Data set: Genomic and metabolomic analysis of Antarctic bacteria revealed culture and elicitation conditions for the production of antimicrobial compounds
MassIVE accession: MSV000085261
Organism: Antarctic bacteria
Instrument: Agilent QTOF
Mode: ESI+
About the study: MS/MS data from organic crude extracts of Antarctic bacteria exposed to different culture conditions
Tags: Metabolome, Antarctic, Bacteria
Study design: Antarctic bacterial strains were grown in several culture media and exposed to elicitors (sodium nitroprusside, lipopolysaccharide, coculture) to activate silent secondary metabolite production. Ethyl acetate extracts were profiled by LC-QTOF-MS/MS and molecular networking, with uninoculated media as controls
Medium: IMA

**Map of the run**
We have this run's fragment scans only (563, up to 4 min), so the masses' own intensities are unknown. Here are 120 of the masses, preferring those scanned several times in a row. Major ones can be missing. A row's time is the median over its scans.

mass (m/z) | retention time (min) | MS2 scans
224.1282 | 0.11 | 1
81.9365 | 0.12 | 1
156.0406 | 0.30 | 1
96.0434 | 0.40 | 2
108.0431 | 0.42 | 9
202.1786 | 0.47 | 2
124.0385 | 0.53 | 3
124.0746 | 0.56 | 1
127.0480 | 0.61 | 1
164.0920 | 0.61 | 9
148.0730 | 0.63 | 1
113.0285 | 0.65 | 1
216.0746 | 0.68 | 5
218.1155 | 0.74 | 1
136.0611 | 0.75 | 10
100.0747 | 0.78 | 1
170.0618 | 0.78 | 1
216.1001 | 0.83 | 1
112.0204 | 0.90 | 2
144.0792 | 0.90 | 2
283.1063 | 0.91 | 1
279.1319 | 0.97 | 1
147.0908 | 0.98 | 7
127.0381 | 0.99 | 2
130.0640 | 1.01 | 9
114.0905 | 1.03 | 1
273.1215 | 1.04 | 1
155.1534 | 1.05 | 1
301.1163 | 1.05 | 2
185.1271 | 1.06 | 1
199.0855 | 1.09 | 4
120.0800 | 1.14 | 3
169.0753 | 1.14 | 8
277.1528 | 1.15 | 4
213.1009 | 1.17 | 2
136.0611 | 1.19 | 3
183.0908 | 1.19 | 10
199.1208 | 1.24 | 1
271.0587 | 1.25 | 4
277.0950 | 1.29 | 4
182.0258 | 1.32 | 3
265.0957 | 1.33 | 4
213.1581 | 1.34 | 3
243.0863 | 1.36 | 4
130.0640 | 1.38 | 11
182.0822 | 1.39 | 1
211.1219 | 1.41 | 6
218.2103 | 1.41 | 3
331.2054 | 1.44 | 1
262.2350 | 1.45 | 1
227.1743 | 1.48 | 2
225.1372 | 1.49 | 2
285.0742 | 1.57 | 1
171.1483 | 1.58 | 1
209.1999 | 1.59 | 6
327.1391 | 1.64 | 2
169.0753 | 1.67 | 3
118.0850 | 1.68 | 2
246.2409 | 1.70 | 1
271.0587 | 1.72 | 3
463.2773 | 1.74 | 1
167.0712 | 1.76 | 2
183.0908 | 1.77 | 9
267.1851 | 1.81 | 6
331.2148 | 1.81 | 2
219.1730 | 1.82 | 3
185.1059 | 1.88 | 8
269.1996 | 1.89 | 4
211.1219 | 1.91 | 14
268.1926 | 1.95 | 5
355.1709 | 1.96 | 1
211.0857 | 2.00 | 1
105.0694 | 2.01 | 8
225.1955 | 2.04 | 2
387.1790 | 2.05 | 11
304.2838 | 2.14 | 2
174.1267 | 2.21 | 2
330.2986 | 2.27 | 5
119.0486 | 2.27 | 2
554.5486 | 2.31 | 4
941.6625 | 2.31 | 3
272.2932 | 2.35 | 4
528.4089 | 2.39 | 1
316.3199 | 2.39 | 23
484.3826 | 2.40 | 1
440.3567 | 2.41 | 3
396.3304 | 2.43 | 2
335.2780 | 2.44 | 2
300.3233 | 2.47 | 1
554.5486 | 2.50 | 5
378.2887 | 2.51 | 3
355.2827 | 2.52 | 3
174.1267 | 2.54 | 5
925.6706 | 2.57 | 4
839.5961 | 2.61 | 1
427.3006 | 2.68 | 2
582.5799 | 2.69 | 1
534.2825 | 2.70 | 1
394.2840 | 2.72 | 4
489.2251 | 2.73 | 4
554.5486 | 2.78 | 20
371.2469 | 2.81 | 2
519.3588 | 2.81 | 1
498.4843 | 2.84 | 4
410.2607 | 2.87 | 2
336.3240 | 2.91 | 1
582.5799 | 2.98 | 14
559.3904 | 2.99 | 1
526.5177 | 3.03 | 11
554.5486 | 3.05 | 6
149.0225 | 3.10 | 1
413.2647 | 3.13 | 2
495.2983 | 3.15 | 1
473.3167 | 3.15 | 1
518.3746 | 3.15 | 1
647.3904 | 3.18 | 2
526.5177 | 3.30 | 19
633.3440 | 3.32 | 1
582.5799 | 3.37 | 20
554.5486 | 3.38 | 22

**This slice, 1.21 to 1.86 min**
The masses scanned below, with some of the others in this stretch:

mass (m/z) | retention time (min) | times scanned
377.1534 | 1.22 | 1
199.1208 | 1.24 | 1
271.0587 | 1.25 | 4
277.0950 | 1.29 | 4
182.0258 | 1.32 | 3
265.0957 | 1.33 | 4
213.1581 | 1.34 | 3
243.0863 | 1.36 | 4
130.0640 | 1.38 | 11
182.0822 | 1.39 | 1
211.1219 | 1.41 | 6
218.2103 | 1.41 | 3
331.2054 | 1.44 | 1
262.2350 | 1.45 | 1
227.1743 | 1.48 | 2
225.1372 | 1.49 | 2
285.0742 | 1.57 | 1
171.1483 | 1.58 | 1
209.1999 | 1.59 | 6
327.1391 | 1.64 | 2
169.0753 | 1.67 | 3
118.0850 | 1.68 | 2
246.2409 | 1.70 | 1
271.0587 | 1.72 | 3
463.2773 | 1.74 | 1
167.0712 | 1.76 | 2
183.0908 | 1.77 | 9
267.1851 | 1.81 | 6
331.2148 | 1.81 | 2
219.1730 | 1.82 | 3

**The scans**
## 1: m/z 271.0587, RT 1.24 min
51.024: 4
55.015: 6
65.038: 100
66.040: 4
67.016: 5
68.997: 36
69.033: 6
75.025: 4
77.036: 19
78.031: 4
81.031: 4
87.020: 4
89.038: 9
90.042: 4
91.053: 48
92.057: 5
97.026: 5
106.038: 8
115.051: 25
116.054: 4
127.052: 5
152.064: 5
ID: Composition C15H11O5+; not identified further. (p = 1.00).
Annotated peaks:
91.053 C7H7+
89.038 C7H5+
69.033 C4H5O+
68.997 C3HO2+
67.016 C4H3O+
65.038 C5H5+
51.024 C4H3+

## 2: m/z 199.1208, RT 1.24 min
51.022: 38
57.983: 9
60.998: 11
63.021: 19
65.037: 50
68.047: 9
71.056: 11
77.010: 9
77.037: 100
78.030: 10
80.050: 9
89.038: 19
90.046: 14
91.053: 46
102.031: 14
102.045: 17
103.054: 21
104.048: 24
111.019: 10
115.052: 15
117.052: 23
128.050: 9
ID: Likely formula C13H14N2 ([M+H]+, ion C13H15N2+). (p = 0.79).
Annotated peaks:
128.050 C9H6N+ (C4H9N lost)
115.052 C9H7+ (C4H8N2 lost)
104.048 C7H6N+ (C6H9N lost)
103.054 C8H7+ (C5H8N2 lost)
91.053 C7H7+
89.038 C7H5+
80.050 C5H6N+
77.037 C6H5+
63.021 C5H3+
51.022 C4H3+

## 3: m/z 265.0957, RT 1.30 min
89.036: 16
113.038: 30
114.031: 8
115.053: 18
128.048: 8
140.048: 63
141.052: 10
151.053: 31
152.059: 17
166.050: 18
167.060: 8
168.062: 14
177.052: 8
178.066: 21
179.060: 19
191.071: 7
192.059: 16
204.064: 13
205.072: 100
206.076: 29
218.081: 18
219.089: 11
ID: Likely formula C16H12N2O2 ([M+H]+, ion C16H13N2O2+).

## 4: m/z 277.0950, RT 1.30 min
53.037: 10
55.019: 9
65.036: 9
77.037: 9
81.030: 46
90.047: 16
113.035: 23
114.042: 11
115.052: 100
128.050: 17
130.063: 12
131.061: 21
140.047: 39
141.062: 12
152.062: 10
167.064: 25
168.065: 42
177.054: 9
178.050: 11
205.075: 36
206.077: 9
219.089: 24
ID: Small ions: 55.019 C3H3O+. Candidate ion formulas, none certain: C9H17N4O4S+ 0.09. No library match.

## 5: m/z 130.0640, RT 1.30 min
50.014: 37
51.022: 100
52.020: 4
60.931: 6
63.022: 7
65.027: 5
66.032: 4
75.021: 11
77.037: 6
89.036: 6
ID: Level 3: C9H7N | [M+H]+ | Quinoline or isomer | c1ccc2ncccc2c1. Belongs to Organoheterocyclic compounds > Quinolines and derivatives.
Annotated peaks:
77.037 C6H5+ (C3H3N lost)
63.022 C5H3+ (C4H5N lost)
51.022 C4H3+ (C5H5N lost)

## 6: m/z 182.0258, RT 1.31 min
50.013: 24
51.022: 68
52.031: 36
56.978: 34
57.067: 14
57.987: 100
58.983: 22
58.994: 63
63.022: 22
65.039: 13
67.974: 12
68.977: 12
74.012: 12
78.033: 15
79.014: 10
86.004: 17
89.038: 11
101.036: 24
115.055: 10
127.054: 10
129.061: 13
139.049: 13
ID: Ion formula probably C8H8NO2S+. A better scan would help confirm this. (p = 0.81).
Annotated peaks:
89.038 C7H5+ (CH3NO2S lost)
86.004 C3H4NS+ (C5H4O2 lost)
78.033 C5H4N+
65.039 C5H5+
63.022 C5H3+
58.994 C2H3S+
56.978 C2HS+
51.022 C4H3+

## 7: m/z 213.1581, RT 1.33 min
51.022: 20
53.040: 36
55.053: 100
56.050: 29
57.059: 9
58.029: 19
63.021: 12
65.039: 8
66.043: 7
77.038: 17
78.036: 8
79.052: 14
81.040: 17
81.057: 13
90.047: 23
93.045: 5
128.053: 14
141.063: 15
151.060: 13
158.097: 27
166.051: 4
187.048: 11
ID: Composition C11H21N2O2+; not identified further. A better scan would help confirm this. (p = 0.97).
Annotated peaks:
93.045 C5H5N2+
77.038 C6H5+
65.039 C5H5+
58.029 C2H4NO+
56.050 C3H6N+
55.053 C4H7+
53.040 C4H5+
51.022 C4H3+

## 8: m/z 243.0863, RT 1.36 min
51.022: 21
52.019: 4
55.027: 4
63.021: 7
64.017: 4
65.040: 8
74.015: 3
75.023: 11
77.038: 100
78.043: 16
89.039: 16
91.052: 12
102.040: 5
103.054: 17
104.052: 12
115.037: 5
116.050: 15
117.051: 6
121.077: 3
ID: C12H10N4O2, [M+H]+: lumichrome or an isomer (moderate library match). c12nc3cc(C)c(C)cc3nc1c(=O)[nH]c(=O)[nH]2. (Organoheterocyclic compounds / Pteridines and derivatives).
Annotated peaks:
116.050 C8H6N+
103.054 C8H7+
89.039 C7H5+
77.038 C6H5+
65.040 C5H5+
63.021 C5H3+
52.019 C3H2N+
51.022 C4H3+

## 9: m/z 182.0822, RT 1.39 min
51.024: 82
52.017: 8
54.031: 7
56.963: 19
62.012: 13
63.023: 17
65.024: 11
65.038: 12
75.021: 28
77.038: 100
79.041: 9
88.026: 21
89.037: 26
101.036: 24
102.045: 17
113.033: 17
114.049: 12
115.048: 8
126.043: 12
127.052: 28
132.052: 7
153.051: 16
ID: Small ions: 63.023 C5H3+, 51.024 C4H3+. Candidate ion formulas, none certain: C9H12NO3+ 0.32. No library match.

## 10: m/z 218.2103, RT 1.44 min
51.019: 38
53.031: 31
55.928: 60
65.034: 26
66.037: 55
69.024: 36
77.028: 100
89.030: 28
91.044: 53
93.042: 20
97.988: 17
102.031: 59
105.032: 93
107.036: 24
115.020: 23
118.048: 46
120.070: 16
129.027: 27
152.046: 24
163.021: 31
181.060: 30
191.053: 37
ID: Ion formula probably C12H28NO2+. A better scan would help confirm this. Some main peaks are unassigned, so the spectrum may be mixed.

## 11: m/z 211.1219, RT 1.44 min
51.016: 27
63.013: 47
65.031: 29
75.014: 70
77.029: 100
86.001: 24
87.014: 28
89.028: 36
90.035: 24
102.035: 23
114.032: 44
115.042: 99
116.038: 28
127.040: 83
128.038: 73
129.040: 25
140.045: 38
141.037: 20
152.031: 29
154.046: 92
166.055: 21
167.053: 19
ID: Composition C14H15N2+; not identified further. A better scan would help confirm this. Some main peaks are unassigned, so the spectrum may be mixed.

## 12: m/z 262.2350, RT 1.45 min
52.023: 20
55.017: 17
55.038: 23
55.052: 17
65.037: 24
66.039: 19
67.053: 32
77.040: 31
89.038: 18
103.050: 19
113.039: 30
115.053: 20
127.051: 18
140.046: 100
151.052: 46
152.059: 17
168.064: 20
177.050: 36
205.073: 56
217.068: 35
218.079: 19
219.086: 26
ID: Ion formula probably C14H32NO3+. A better scan would help confirm this. Some main peaks are unassigned, so the spectrum may be mixed.

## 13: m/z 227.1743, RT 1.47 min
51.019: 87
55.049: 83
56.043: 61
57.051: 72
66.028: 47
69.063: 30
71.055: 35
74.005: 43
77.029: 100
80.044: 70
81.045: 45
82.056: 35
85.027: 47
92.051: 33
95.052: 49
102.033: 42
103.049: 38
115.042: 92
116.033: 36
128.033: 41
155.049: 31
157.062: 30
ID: Ion formula probably C12H23N2O2+. A better scan would help confirm this. Some main peaks are unassigned, so the spectrum may be mixed.

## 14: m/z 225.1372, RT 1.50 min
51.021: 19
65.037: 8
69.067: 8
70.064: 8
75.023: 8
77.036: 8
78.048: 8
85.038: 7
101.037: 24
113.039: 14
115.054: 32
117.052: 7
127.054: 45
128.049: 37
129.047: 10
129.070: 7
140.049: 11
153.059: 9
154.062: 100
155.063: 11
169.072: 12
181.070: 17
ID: Likely formula C15H16N2 ([M+H]+, ion C15H17N2+). (p = 0.80).
Possible structures for C15H16N2 [M+H]+ (probability):
1-butyl-9H-pyrido[3,4-b]indole, CCCCc1nccc2c1[nH]c1ccccc12 23%
1-(2-methylpropyl)-9H-pyrido[3,4-b]indole, CC(C)Cc1nccc2c1[nH]c1ccccc12 17%
none of these 60%
Annotated peaks:
140.049 C10H6N+ (C5H11N lost)
129.070 C10H9+ (C5H8N2 lost)
128.049 C9H6N+ (C6H11N lost)
127.054 C10H7+ (C5H10N2 lost)
115.054 C9H7+
113.039 C9H5+
101.037 C8H5+
70.064 C4H8N+
65.037 C5H5+

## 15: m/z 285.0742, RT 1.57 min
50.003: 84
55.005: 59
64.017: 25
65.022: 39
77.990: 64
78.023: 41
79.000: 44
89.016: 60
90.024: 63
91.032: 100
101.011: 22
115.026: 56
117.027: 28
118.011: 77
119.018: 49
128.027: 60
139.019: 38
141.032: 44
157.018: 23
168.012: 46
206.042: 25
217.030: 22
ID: Composition C16H13O5+; not identified further. A better scan would help confirm this. Some main peaks are unassigned, so the spectrum may be mixed.

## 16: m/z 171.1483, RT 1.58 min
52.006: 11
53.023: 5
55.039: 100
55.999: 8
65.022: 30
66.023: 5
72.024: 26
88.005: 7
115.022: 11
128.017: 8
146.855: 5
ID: Composition C9H19N2O+; not identified further. A better scan would help confirm this. Some main peaks are unassigned, so the spectrum may be mixed.

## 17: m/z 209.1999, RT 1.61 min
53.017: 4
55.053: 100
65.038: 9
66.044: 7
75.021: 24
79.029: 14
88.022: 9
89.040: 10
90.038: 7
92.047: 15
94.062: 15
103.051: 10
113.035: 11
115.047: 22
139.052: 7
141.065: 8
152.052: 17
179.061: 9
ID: Composition C13H25N2+; not identified further. A better scan would help confirm this.

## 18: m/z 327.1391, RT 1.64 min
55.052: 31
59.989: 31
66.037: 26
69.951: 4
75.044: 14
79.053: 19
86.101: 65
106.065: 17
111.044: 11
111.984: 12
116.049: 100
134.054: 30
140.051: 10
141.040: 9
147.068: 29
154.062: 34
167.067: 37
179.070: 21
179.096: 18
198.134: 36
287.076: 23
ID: Small ions: 106.065 C7H8N+, 75.044 C3H7O2+, 55.052 C4H7+. Formula: undetermined. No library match.

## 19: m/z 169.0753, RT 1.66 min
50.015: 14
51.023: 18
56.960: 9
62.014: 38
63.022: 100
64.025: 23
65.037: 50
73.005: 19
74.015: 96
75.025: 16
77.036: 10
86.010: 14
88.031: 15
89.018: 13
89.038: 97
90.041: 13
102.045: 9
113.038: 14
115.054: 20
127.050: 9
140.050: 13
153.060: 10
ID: Tentatively Norharman, c1ccc2c(c1)[nH]c1cnccc12 (C11H8N2, [M+H]+). (p = 0.51).
Possible structures for C11H8N2 [M+H]+ (probability):
Norharman, c1ccc2c(c1)[nH]c1cnccc12 51%
C1=Cc2c[nH]c3cccc(c23)C=N1 4%
none of these 45%
Annotated peaks:
140.050 C10H6N+ (CH3N lost)
115.054 C9H7+ (C2H2N2 lost)
113.038 C9H5+ (C2H4N2 lost)
89.038 C7H5+ (C4H4N2 lost)
65.037 C5H5+
63.022 C5H3+
51.023 C4H3+

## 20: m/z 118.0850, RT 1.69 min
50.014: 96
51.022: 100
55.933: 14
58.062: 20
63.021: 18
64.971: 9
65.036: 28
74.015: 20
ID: Composition C5H12NO2+; not identified further. A better scan would help confirm this. (p = 0.90).
Annotated peaks:
51.022 C4H3+

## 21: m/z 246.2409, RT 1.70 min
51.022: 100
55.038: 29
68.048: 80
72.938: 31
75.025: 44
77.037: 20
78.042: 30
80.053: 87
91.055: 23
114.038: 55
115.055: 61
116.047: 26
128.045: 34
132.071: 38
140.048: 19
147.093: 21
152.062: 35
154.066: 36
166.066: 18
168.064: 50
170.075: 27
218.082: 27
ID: Ion formula probably C14H32NO2+. A better scan would help confirm this. Some main peaks are unassigned, so the spectrum may be mixed.

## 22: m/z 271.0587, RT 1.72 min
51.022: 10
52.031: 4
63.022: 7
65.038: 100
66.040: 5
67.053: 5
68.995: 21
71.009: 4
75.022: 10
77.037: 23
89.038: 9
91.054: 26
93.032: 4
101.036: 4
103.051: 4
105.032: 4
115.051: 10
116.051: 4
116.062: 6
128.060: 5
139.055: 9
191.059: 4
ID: Composition C15H11O5+; not identified further. (p = 1.00).
Annotated peaks:
139.055 C11H7+
105.032 C7H5O+
93.032 C6H5O+
91.054 C7H7+
89.038 C7H5+
77.037 C6H5+
68.995 C3HO2+
65.038 C5H5+
63.022 C5H3+
51.022 C4H3+

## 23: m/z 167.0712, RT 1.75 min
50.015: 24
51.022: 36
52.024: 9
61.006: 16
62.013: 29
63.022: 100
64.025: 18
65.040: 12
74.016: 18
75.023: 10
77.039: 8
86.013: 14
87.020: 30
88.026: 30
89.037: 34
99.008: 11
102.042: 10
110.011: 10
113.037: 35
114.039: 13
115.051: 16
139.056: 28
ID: Losses from the precursor: C5H8 to 99.008. Small ions: 99.008 C4H3O3+, 77.039 C6H5+. Candidate ion formulas, none certain: C9H11O3+ 0.34. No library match.

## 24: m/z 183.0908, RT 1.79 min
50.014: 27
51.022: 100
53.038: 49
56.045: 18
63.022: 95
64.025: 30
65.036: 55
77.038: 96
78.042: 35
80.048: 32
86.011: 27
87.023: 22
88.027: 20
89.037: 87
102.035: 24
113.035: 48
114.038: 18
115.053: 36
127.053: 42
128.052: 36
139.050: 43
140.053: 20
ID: Likely formula C12H10N2 ([M+H]+, ion C12H11N2+). (p = 0.96).
Possible structures for C12H10N2 [M+H]+ (probability):
5,10-dihydrophenazine, c1ccc2c(c1)Nc1ccccc1N2 7%
9H-carbazol-3-amine, Nc1ccc2[nH]c3ccccc3c2c1 5%
none of these 88%
Annotated peaks:
127.053 C10H7+ (C2H4N2 lost)
115.053 C9H7+ (C3H4N2 lost)
102.035 C7H4N+ (C5H7N lost)
89.037 C7H5+ (C5H6N2 lost)
80.048 C5H6N+
77.038 C6H5+
63.022 C5H3+
53.038 C4H5+
51.022 C4H3+

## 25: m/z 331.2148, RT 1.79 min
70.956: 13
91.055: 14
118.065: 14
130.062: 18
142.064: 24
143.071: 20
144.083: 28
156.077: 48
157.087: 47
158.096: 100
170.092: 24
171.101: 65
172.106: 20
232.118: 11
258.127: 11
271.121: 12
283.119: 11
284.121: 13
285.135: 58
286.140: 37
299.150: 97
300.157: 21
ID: Ion formula probably C23H27N2+. A better scan would help confirm this. Some main peaks are unassigned, so the spectrum may be mixed.

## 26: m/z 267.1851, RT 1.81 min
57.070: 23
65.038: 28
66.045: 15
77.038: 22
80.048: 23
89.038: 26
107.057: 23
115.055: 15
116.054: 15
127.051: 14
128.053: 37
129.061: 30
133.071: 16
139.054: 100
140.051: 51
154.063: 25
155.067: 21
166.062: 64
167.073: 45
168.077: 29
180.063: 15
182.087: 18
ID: Probably not a sample metabolite as such: calcium adduct ion, CaC14H29NO+. (p = 0.55)

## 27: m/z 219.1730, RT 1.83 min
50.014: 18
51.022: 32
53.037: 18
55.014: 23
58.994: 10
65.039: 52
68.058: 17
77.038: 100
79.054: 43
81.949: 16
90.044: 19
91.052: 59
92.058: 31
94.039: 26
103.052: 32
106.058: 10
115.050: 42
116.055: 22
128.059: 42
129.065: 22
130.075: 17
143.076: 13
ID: Composition C15H23O+; not identified further. A better scan would help confirm this. Some main peaks are unassigned, so the spectrum may be mixed.

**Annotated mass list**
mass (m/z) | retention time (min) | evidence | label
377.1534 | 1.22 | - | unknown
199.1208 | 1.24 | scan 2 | probably C13H14N2 [M+H]+
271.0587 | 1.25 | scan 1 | C15H11O5+
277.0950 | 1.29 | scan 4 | unknown
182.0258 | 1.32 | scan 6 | tentatively C8H8NO2S+
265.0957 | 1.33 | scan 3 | probably C16H12N2O2 [M+H]+
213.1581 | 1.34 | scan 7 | probably C11H21N2O2+
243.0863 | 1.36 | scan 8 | tentatively lumichrome or an isomer, C12H10N4O2 [M+H]+
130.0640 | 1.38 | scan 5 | tentatively Quinoline or an isomer, C9H7N [M+H]+
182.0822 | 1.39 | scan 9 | unknown
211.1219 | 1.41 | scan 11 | probably C14H15N2+ (the spectrum may be mixed)
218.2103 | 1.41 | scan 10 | tentatively C12H28NO2+ (the spectrum may be mixed)
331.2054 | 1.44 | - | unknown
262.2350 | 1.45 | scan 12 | tentatively C14H32NO3+ (the spectrum may be mixed)
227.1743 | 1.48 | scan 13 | tentatively C12H23N2O2+ (the spectrum may be mixed)
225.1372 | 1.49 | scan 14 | probably C15H16N2 [M+H]+
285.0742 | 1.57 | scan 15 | probably C16H13O5+ (the spectrum may be mixed)
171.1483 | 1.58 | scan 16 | probably C9H19N2O+ (the spectrum may be mixed)
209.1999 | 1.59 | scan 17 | probably C13H25N2+
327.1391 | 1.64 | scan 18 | unknown
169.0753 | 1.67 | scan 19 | tentatively Norharman, C11H8N2 [M+H]+
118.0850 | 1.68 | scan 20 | probably C5H12NO2+
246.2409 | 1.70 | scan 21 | tentatively C14H32NO2+ (the spectrum may be mixed)
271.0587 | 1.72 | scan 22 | C15H11O5+
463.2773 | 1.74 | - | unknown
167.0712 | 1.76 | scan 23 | unknown
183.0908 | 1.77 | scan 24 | probably C12H10N2 [M+H]+
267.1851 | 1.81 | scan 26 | probably a calcium adduct ion
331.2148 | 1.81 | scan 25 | tentatively C23H27N2+ (the spectrum may be mixed)
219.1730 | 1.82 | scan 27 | probably C15H23O+ (the spectrum may be mixed)